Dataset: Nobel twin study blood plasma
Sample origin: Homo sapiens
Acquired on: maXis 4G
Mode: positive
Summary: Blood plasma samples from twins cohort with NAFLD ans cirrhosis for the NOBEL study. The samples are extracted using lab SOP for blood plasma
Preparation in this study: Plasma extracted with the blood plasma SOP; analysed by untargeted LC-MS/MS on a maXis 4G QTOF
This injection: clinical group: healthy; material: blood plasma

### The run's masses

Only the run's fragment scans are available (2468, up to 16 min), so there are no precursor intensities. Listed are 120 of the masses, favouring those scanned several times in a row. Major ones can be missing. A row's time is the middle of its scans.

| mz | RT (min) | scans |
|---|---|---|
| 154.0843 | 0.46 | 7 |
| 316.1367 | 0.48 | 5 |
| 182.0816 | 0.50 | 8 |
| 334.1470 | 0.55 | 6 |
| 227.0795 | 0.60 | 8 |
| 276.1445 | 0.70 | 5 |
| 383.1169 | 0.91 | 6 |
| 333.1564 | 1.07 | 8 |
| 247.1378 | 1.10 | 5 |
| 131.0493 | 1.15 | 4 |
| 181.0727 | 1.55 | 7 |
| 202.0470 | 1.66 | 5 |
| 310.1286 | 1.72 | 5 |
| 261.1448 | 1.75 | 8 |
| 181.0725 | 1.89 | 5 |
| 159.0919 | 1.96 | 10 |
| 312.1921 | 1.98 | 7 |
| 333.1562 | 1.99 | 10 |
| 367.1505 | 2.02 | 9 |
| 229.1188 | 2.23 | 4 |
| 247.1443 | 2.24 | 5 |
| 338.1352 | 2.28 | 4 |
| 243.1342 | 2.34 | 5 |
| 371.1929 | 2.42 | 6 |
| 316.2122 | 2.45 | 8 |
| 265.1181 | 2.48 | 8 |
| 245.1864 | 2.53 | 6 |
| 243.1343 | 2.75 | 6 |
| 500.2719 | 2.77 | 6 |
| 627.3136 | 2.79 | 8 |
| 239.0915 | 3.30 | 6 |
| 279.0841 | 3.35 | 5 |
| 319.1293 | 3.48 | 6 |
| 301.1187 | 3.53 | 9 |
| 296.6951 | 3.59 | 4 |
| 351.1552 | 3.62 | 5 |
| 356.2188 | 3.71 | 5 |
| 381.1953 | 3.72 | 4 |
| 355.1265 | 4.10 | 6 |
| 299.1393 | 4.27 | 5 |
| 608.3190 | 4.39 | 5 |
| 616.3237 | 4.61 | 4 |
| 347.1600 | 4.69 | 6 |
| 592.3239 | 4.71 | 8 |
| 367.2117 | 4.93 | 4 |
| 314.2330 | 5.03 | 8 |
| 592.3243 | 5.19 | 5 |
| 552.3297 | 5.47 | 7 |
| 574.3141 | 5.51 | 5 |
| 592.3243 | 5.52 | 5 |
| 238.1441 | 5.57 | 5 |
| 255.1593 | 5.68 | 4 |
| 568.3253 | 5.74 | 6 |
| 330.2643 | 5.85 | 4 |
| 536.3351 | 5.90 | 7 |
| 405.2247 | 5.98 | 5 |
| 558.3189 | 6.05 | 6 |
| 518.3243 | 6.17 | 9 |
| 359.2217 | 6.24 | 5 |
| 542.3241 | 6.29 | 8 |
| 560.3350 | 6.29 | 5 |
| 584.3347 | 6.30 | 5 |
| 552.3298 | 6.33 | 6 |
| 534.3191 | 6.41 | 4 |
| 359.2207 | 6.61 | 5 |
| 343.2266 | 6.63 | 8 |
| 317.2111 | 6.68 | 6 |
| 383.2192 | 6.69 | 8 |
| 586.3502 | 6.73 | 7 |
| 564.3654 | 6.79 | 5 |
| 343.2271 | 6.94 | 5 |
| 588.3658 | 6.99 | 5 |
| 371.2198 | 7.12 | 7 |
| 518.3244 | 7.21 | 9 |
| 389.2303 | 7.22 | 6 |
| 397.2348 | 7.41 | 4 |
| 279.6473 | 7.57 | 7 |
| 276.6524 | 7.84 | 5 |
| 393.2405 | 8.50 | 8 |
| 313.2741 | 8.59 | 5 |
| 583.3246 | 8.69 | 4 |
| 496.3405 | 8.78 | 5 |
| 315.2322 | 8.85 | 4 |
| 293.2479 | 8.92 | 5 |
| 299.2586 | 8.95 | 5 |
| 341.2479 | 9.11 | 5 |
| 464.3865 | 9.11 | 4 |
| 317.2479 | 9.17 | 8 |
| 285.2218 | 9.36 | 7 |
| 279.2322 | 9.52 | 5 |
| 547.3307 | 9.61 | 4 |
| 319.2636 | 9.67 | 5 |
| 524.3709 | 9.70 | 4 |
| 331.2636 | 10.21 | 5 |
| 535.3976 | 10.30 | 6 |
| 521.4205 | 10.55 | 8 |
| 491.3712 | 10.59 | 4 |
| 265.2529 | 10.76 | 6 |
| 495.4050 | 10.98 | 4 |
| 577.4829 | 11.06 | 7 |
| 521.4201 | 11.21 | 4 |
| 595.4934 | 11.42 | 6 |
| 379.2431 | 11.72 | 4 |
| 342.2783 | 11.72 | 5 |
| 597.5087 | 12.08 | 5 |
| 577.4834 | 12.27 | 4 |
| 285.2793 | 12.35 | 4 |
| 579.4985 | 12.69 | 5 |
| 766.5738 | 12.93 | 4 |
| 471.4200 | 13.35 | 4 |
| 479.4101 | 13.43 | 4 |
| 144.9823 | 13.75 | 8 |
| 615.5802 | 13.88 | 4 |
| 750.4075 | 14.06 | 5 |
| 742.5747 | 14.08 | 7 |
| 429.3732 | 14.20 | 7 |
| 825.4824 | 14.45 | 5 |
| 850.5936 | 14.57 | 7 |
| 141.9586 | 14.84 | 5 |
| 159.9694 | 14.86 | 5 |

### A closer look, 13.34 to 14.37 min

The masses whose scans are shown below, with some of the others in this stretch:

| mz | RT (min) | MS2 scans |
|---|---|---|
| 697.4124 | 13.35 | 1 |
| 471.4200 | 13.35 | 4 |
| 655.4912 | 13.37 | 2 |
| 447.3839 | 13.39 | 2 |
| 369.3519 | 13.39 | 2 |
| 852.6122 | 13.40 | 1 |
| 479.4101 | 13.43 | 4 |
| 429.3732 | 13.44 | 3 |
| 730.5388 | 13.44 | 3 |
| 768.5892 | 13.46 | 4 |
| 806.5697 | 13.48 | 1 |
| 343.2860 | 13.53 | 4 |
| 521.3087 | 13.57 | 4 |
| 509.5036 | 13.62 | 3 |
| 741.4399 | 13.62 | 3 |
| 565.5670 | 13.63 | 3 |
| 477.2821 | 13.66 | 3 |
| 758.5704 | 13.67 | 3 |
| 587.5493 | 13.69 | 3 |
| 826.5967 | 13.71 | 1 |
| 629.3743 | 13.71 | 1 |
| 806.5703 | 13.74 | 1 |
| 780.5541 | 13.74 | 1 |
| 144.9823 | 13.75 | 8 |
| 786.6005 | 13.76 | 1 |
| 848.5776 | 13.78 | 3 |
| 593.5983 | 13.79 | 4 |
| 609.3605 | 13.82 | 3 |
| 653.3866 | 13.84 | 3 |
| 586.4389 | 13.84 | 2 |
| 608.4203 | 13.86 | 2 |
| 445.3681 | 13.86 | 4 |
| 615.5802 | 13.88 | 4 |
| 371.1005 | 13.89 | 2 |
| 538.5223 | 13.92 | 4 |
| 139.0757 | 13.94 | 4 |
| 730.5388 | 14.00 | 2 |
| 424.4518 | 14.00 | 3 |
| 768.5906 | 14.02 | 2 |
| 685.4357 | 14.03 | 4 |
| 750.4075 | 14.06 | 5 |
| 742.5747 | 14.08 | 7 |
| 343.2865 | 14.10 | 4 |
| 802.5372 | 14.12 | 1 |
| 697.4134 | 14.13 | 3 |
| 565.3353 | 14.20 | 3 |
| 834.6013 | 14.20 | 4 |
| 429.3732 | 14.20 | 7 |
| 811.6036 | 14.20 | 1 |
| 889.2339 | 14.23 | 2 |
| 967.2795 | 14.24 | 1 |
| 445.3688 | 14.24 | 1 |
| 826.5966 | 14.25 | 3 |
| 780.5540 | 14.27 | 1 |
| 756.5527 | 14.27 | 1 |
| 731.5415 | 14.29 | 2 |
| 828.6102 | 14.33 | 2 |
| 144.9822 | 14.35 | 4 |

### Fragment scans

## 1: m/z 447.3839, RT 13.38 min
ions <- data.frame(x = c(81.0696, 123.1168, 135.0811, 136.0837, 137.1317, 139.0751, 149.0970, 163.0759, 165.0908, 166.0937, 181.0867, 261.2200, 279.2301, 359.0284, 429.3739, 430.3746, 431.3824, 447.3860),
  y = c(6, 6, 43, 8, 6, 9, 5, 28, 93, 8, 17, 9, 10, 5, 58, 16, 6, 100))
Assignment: Likely formula C29H50O3 ([M+H]+, ion C29H51O3+). Class: Prenol lipids.
Possible structures for C29H50O3 [M+H]+ (probability):
  Tocopherylquinone, CC1=C(C)C(=O)C(CCC(C)(O)CCCC(C)CCCC(C)CCCC(C)C)=C(C)C1=O (50%)
  CC1=C(C)C(=O)C2(CCC(C)CCCC(C)CCCC(C)CCCC(C)C)OC2(C)C1=O (6%)
  CC1=C(C)C2=C(CCC(C)(CCCC(C)CCCC(C)CCCC(C)C)O2)C(C)(O)C1=O (6%)
  Cc1c(O)c(C)c2c(c1CO)OC(C)(CCCC(C)CCCC(C)CCCC(C)C)CC2 (5%)
  CC1=C(C)C(C)(O)C(=O)C2=C1OC(C)(CCCC(C)CCCC(C)CCCC(C)C)CC2 (4%)
  not listed (29%)
Annotated peaks:
  m/z 447.3860 precursor
  m/z 429.3739 C29H49O2+ (loss of H2O)
  m/z 181.0867 C10H13O3+
  m/z 165.0908 C10H13O2+
  m/z 163.0759 C10H11O2+
  m/z 149.0970 C10H13O+
  m/z 139.0751 C8H11O2+
  m/z 137.1317 C10H17+
  m/z 135.0811 C9H11O+
  m/z 123.1168 C9H15+
  m/z 81.0696 C6H9+

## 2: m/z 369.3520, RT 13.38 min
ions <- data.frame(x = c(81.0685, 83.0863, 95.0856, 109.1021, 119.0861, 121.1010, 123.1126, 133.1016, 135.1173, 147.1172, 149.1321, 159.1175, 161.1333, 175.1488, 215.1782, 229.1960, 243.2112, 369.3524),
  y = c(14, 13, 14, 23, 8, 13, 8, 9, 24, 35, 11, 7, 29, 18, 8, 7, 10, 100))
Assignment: [M+H-H2O]+ of C27H46O; best candidate, uncertain: Cholesterol, CC(C)CCCC(C)C1CCC2C3CC=C4CC(O)CCC4(C)C3CCC12C. Class: Steroids and steroid derivatives.
Possible structures for C27H46O [M+H-H2O]+ (probability):
  Cholesterol, CC(C)CCCC(C)C1CCC2C3CC=C4CC(O)CCC4(C)C3CCC12C (58%)
  not listed (42%)
Annotated peaks:
  m/z 369.3524 precursor
  m/z 243.2112 C18H27+
  m/z 229.1960 C17H25+
  m/z 175.1488 C13H19+
  m/z 161.1333 C12H17+
  m/z 159.1175 C12H15+
  m/z 149.1321 C11H17+
  m/z 147.1172 C11H15+
  m/z 135.1173 C10H15+
  m/z 133.1016 C10H13+
  m/z 121.1010 C9H13+
  m/z 119.0861 C9H11+
  m/z 109.1021 C8H13+
  m/z 95.0856 C7H11+
  m/z 83.0863 C6H11+

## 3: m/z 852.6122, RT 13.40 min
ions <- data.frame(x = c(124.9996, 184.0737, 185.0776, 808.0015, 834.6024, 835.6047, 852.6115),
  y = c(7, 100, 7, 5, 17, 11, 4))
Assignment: Likely formula C48H86NO9P ([M+H]+, ion C48H87NO9P+). Class: Glycerophospholipids.
Annotated peaks:
  m/z 852.6115 precursor
  m/z 834.6024 C48H85NO8P+ (loss of H2O)
  m/z 184.0737 C5H15NO4P+
  m/z 124.9996 C2H6O4P+

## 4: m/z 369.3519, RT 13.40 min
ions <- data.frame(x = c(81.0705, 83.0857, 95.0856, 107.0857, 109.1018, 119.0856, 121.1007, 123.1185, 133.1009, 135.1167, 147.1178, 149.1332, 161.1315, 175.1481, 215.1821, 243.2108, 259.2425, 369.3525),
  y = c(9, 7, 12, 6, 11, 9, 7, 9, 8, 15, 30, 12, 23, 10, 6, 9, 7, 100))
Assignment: Likely formula C27H48O2 ([M+H-2H2O]+, ion C27H45+). Class: Steroids and steroid derivatives.
Possible structures for C27H48O2 [M+H-2H2O]+ (probability):
  5-beta-cholestan-3-beta,6-beta-diol, CC(C)CCCC(C)C1CCC2C3CC(O)C4CC(O)CCC4(C)C3CCC12C (13%)
  CC(C)CCCC(C)C1CCC2C3CCC4CC(O)CC(O)C4(C)C3CCC12C (6%)
  5beta-cholestane-3alpha,7alpha-diol, CC(C)CCCC(C)C1CCC2C3C(O)CC4CC(O)CCC4(C)C3CCC12C (5%)
  5alpha-Hydroxycholesterol, CC(C)CCCC(C)C1CCC2C3CCC4(O)CC(O)CCC4(C)C3CCC12C (5%)
  not listed (71%)
Annotated peaks:
  m/z 369.3525 precursor
  m/z 259.2425 C19H31+
  m/z 243.2108 C18H27+
  m/z 175.1481 C13H19+
  m/z 149.1332 C11H17+
  m/z 147.1178 C11H15+
  m/z 135.1167 C10H15+
  m/z 133.1009 C10H13+
  m/z 121.1007 C9H13+
  m/z 119.0856 C9H11+
  m/z 109.1018 C8H13+
  m/z 107.0857 C8H11+
  m/z 95.0856 C7H11+
  m/z 83.0857 C6H11+
  m/z 81.0705 C6H9+

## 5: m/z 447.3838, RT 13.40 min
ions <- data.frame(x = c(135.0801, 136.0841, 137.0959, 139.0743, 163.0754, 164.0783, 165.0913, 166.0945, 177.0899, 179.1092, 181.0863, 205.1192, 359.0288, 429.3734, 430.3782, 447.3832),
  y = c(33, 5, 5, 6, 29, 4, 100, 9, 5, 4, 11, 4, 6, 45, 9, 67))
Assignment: The ion is C29H51O3+. Class: Prenol lipids.
Annotated peaks:
  m/z 447.3832 precursor
  m/z 429.3734 C29H49O2+ (loss of H2O)
  m/z 181.0863 C10H13O3+
  m/z 165.0913 C10H13O2+
  m/z 163.0754 C10H11O2+
  m/z 137.0959 C9H13O+
  m/z 135.0801 C9H11O+

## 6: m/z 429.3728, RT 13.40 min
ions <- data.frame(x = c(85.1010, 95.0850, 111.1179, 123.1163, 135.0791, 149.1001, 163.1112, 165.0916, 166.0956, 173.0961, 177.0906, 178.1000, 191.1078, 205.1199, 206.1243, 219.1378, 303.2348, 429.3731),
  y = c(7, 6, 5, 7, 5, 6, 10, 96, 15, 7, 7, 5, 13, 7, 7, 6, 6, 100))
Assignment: Appears at about the same time as scan 1, and the two masses fit one molecule, C29H50O3, as [M+H]+ there and [M+H-H2O]+ here. That would make the ion C29H49O2+.
Annotated peaks:
  m/z 429.3731 precursor
  m/z 219.1378 C14H19O2+
  m/z 177.0906 C11H13O2+
  m/z 173.0961 C12H13O+
  m/z 165.0916 C10H13O2+
  m/z 163.1112 C11H15O+
  m/z 123.1163 C9H15+
  m/z 111.1179 C8H15+
  m/z 95.0850 C7H11+
  m/z 85.1010 C6H13+

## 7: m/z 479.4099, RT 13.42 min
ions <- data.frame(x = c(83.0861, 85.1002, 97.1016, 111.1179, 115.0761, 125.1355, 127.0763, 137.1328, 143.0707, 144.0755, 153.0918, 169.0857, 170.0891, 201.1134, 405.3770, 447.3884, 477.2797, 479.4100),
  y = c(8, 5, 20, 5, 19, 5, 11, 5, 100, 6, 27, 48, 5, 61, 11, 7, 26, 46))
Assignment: Low-mass fragments fit 143.0707 C7H11O3+, 137.1328 C10H17+, 97.1016 C7H13+, 83.0861 C6H11+.

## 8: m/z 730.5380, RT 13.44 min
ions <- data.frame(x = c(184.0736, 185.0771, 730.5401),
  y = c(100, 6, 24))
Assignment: PC 32:2, C40H76NO8P, [M+H]+; phosphatidylcholine by its class-specific fragments.
Annotated peaks:
  m/z 730.5401 precursor
  m/z 184.0736 C5H15NO4P+

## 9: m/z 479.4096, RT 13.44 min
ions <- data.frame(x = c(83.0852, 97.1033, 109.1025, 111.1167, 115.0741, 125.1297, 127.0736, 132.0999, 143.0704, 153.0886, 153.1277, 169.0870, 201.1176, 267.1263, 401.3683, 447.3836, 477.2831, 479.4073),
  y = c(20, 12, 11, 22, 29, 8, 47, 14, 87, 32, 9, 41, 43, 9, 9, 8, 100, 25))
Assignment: Low-mass fragments fit 153.1277 C10H17O+, 143.0704 C7H11O3+, 111.1167 C8H15+, 83.0852 C6H11+.

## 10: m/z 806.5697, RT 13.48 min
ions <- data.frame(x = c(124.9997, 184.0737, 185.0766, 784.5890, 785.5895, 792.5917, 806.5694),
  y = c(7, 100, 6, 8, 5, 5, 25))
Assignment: Fragments are those of a phosphatidylcholine. Mass fits PC 38:6, C46H80NO8P, as [M+H]+. Sum composition; the individual chains are not resolved.
Annotated peaks:
  m/z 806.5694 precursor
  m/z 184.0737 C5H15NO4P+
  m/z 124.9997 C2H6O4P+

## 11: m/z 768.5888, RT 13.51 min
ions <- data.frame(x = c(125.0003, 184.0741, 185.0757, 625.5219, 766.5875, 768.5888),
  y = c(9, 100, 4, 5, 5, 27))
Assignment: ether phosphatidylcholine; PC O-36:4; C44H82NO7P; [M+H]+.
Annotated peaks:
  m/z 768.5888 precursor
  m/z 184.0741 C5H15NO4P+
  m/z 125.0003 C2H6O4P+

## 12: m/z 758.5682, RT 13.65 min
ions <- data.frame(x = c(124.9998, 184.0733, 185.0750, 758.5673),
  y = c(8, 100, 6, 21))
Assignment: phosphatidylcholine; PC 34:2; C42H80NO8P; [M+H]+.
Annotated peaks:
  m/z 758.5673 precursor
  m/z 184.0733 C5H15NO4P+
  m/z 124.9998 C2H6O4P+

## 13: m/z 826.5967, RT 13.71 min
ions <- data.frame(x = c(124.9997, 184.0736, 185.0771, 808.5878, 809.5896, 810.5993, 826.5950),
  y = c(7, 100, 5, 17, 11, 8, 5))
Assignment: [M+H]+ of PC 38:4;O, C46H84NO9P.
Annotated peaks:
  m/z 826.5950 precursor
  m/z 808.5878 C46H83NO8P+ (loss of H2O)
  m/z 184.0736 C5H15NO4P+
  m/z 124.9997 C2H6O4P+

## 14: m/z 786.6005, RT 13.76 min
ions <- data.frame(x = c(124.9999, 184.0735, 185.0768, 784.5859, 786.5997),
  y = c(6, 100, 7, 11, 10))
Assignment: phosphatidylcholine; PC 36:2; C44H84NO8P; [M+H]+.
Annotated peaks:
  m/z 786.5997 precursor
  m/z 184.0735 C5H15NO4P+
  m/z 124.9999 C2H6O4P+

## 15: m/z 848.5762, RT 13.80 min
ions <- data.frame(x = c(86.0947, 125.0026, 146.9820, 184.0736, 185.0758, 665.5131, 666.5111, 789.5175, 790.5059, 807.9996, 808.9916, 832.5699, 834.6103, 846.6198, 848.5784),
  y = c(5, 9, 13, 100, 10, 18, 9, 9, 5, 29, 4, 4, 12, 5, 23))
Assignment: Appears at about the same time as scan 13, and the two masses fit one molecule, C46H84NO9P, as [M+H]+ there and [M+Na]+ here. That would make the ion C46H84NNaO9P+.
Annotated peaks:
  m/z 848.5784 precursor
  m/z 146.9820 C2H5NaO4P+

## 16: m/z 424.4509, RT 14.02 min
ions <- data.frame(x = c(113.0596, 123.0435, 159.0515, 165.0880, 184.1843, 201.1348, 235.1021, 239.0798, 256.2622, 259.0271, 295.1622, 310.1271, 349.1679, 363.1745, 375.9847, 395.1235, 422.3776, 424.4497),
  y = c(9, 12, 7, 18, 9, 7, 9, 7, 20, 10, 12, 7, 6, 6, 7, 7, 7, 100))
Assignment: Low-mass fragments fit 113.0596 C6H9O2+.

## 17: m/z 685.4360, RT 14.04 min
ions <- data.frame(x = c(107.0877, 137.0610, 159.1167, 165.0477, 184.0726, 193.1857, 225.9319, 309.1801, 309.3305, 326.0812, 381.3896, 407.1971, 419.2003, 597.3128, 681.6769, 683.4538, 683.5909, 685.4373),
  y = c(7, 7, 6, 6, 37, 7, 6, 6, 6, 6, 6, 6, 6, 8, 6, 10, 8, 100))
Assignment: Low-mass fragments fit 159.1167 C12H15+.

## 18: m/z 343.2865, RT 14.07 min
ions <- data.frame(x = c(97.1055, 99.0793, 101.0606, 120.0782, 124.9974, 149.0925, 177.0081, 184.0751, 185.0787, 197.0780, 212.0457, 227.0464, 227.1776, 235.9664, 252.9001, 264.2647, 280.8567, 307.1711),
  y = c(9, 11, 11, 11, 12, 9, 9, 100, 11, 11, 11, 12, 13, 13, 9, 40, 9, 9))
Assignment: Not annotated.

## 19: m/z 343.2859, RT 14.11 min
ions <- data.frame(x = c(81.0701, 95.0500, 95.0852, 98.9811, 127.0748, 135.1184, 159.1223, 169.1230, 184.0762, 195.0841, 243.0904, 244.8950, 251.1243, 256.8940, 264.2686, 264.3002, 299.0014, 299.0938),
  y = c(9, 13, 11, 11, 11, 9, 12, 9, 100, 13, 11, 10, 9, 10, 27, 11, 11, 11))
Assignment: Low-mass fragments fit 169.1230 C10H17O2+, 95.0852 C7H11+, 81.0701 C6H9+.

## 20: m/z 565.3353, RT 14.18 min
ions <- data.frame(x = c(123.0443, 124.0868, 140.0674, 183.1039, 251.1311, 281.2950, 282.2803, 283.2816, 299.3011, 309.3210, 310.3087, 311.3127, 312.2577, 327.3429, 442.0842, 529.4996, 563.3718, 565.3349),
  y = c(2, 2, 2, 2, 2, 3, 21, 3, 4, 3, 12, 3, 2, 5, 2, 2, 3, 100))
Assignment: Low-mass fragments fit 124.0868 C6H10N3+, 123.0443 C7H7O2+.

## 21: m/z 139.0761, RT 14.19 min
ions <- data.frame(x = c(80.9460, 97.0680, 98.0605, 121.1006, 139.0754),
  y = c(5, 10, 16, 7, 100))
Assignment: Best ion formula, uncertain: C8H11O2+. This scan alone may not settle the call.

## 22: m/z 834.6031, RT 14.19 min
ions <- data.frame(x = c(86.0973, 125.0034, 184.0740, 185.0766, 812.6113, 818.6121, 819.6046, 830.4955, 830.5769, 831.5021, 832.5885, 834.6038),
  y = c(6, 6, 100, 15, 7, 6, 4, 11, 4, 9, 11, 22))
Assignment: Likely the lipid PC 40:6 (C48H84NO8P, [M+H]+). This scan alone may not settle the call.
Annotated peaks:
  m/z 834.6038 precursor
  m/z 184.0740 C5H15NO4P+
  m/z 86.0973 C5H12N+

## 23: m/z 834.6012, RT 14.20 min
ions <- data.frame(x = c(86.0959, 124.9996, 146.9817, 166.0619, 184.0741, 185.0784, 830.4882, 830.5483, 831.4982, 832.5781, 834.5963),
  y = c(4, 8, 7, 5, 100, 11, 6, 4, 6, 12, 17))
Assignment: Likely the lipid PC 40:6 (C48H84NO8P, [M+H]+). This scan alone may not settle the call.
Annotated peaks:
  m/z 834.5963 precursor
  m/z 184.0741 C5H15NO4P+
  m/z 124.9996 C2H6O4P+
  m/z 86.0959 C5H12N+

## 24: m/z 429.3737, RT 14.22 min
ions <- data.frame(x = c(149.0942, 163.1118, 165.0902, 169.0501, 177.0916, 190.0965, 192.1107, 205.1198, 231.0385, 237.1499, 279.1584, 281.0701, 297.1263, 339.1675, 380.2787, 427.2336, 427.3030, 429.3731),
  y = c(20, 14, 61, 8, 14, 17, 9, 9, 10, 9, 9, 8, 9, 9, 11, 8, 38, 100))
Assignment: Best ion formula, uncertain: C29H49O2+.

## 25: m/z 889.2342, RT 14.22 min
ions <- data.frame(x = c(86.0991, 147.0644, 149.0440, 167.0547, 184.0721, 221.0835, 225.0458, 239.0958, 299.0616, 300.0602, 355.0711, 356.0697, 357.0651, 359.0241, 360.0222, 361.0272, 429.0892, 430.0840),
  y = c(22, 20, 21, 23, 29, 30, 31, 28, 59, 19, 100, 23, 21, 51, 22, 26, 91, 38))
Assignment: Reads as siloxane background ion.

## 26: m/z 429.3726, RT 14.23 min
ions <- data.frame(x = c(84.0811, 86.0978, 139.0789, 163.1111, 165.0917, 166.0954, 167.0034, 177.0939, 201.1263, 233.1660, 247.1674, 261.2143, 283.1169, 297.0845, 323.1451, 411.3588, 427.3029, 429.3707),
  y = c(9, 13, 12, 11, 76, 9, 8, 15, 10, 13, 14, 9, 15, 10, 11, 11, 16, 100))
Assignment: Low-mass fragments fit 165.0917 C10H13O2+, 84.0811 C5H10N+.

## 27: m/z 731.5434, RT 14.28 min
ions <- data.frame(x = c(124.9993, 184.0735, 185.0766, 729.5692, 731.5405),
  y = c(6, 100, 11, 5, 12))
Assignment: Likely the lipid PC 32:2 (C40H76NO8P, [M+H]+). The selected precursor is its M+1 isotope peak.

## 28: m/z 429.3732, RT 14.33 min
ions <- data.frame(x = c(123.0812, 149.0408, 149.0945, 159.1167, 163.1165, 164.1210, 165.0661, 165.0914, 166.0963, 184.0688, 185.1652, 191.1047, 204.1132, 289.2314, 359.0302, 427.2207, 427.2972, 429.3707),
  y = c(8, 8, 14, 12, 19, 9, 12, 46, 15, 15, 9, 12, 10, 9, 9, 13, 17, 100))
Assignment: Best ion formula, uncertain: C29H49O2+.

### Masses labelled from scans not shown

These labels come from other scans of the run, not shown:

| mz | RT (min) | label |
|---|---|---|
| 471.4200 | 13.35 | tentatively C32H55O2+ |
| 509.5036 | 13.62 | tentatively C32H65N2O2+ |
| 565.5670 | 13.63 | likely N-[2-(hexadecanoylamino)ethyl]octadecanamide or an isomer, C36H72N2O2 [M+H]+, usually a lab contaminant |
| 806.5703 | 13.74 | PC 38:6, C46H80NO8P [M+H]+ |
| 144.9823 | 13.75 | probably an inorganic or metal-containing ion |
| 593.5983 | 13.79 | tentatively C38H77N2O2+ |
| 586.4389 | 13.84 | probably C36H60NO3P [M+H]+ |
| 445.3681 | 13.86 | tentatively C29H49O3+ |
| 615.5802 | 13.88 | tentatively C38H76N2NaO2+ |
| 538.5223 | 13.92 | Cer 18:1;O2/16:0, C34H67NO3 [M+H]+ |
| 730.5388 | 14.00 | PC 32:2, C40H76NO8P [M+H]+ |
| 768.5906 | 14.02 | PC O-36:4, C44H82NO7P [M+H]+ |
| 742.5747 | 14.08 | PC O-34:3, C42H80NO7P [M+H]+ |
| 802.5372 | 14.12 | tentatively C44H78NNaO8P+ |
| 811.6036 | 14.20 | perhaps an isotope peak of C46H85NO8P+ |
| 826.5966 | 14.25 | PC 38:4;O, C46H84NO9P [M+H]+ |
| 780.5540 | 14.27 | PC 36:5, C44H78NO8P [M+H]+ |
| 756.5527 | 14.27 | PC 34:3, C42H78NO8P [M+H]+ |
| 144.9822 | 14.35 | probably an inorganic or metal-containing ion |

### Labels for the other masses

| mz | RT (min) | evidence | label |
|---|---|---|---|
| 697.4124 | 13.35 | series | probably an ethoxylated polymer, one of a series with steps of C2H4O |
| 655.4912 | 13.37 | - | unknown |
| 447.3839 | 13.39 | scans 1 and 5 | probably C29H50O3 [M+H]+ |
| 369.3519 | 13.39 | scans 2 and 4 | tentatively Cholesterol, C27H46O [M+H-H2O]+ |
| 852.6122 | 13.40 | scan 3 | probably C48H86NO9P [M+H]+ |
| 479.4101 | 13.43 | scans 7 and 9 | unknown |
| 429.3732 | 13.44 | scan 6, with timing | probably [M+H-H2O]+ of the molecule that gives 447.3839 (C29H50O3) |
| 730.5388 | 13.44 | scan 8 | PC 32:2, C40H76NO8P [M+H]+ |
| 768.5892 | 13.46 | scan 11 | PC O-36:4, C44H82NO7P [M+H]+ |
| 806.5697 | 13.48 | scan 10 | PC 38:6, C46H80NO8P [M+H]+ |
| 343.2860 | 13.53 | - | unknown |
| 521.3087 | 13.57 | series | probably an ethoxylated polymer, one of a series with steps of C2H4O |
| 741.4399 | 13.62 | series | probably an ethoxylated polymer, one of a series with steps of C2H4O |
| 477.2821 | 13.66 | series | probably an ethoxylated polymer, one of a series with steps of C2H4O |
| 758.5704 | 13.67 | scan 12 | PC 34:2, C42H80NO8P [M+H]+ |
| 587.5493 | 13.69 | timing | probably [M+Na]+ of the molecule that gives 565.5670 (likely N-[2-(hexadecanoylamino)ethyl]octadecanamide or an isomer), usually a lab contaminant |
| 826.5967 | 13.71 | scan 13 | PC 38:4;O, C46H84NO9P [M+H]+ |
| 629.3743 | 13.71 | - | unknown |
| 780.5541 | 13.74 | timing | probably [M+Na]+ of the molecule that gives 758.5704 (PC 34:2) |
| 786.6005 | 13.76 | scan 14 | PC 36:2, C44H84NO8P [M+H]+ |
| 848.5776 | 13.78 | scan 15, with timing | probably [M+Na]+ of the molecule that gives 826.5967 (PC 38:4;O) |
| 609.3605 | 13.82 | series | probably an ethoxylated polymer, one of a series with steps of C2H4O |
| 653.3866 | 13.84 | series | probably an ethoxylated polymer, one of a series with steps of C2H4O |
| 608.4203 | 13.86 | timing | probably [M+Na]+ of the molecule that gives 586.4389 (C36H60NO3P) |
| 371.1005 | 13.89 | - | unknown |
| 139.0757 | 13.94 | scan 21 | tentatively C8H11O2+ |
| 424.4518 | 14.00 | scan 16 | unknown |
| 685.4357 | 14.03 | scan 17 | unknown |
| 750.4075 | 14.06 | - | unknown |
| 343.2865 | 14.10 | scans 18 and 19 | unknown |
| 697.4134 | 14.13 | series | probably an ethoxylated polymer, one of a series with steps of C2H4O |
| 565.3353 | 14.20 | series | probably an ethoxylated polymer, one of a series with steps of C2H4O |
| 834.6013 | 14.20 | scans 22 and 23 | likely PC 40:6, C48H84NO8P [M+H]+ |
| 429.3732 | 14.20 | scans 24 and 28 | tentatively C29H49O2+ |
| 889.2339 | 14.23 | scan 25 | probably a siloxane background ion |
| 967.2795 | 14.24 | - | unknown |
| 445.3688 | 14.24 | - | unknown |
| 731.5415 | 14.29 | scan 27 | perhaps an isotope peak of C40H77NO8P+ |
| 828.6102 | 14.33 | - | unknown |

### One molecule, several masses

- At 13.39 min, 2 masses probably come from one molecule, C29H50O3: 447.3839 [M+H]+ and 429.3732 [M+H-H2O]+.
- At 13.63 min, 2 masses probably come from one molecule, likely N-[2-(hexadecanoylamino)ethyl]octadecanamide or an isomer (C36H72N2O2), usually a lab contaminant: 565.5670 [M+H]+ and 587.5493 [M+Na]+.
- At 13.67 min, 2 masses probably come from one molecule, PC 34:2 (C42H80NO8P): 758.5704 [M+H]+ and 780.5541 [M+Na]+.
- At 13.71 min, 2 masses probably come from one molecule, PC 38:4;O (C46H84NO9P): 826.5967 [M+H]+ and 848.5776 [M+Na]+.
- At 13.84 min, 2 masses probably come from one molecule, C36H60NO3P: 586.4389 [M+H]+ and 608.4203 [M+Na]+.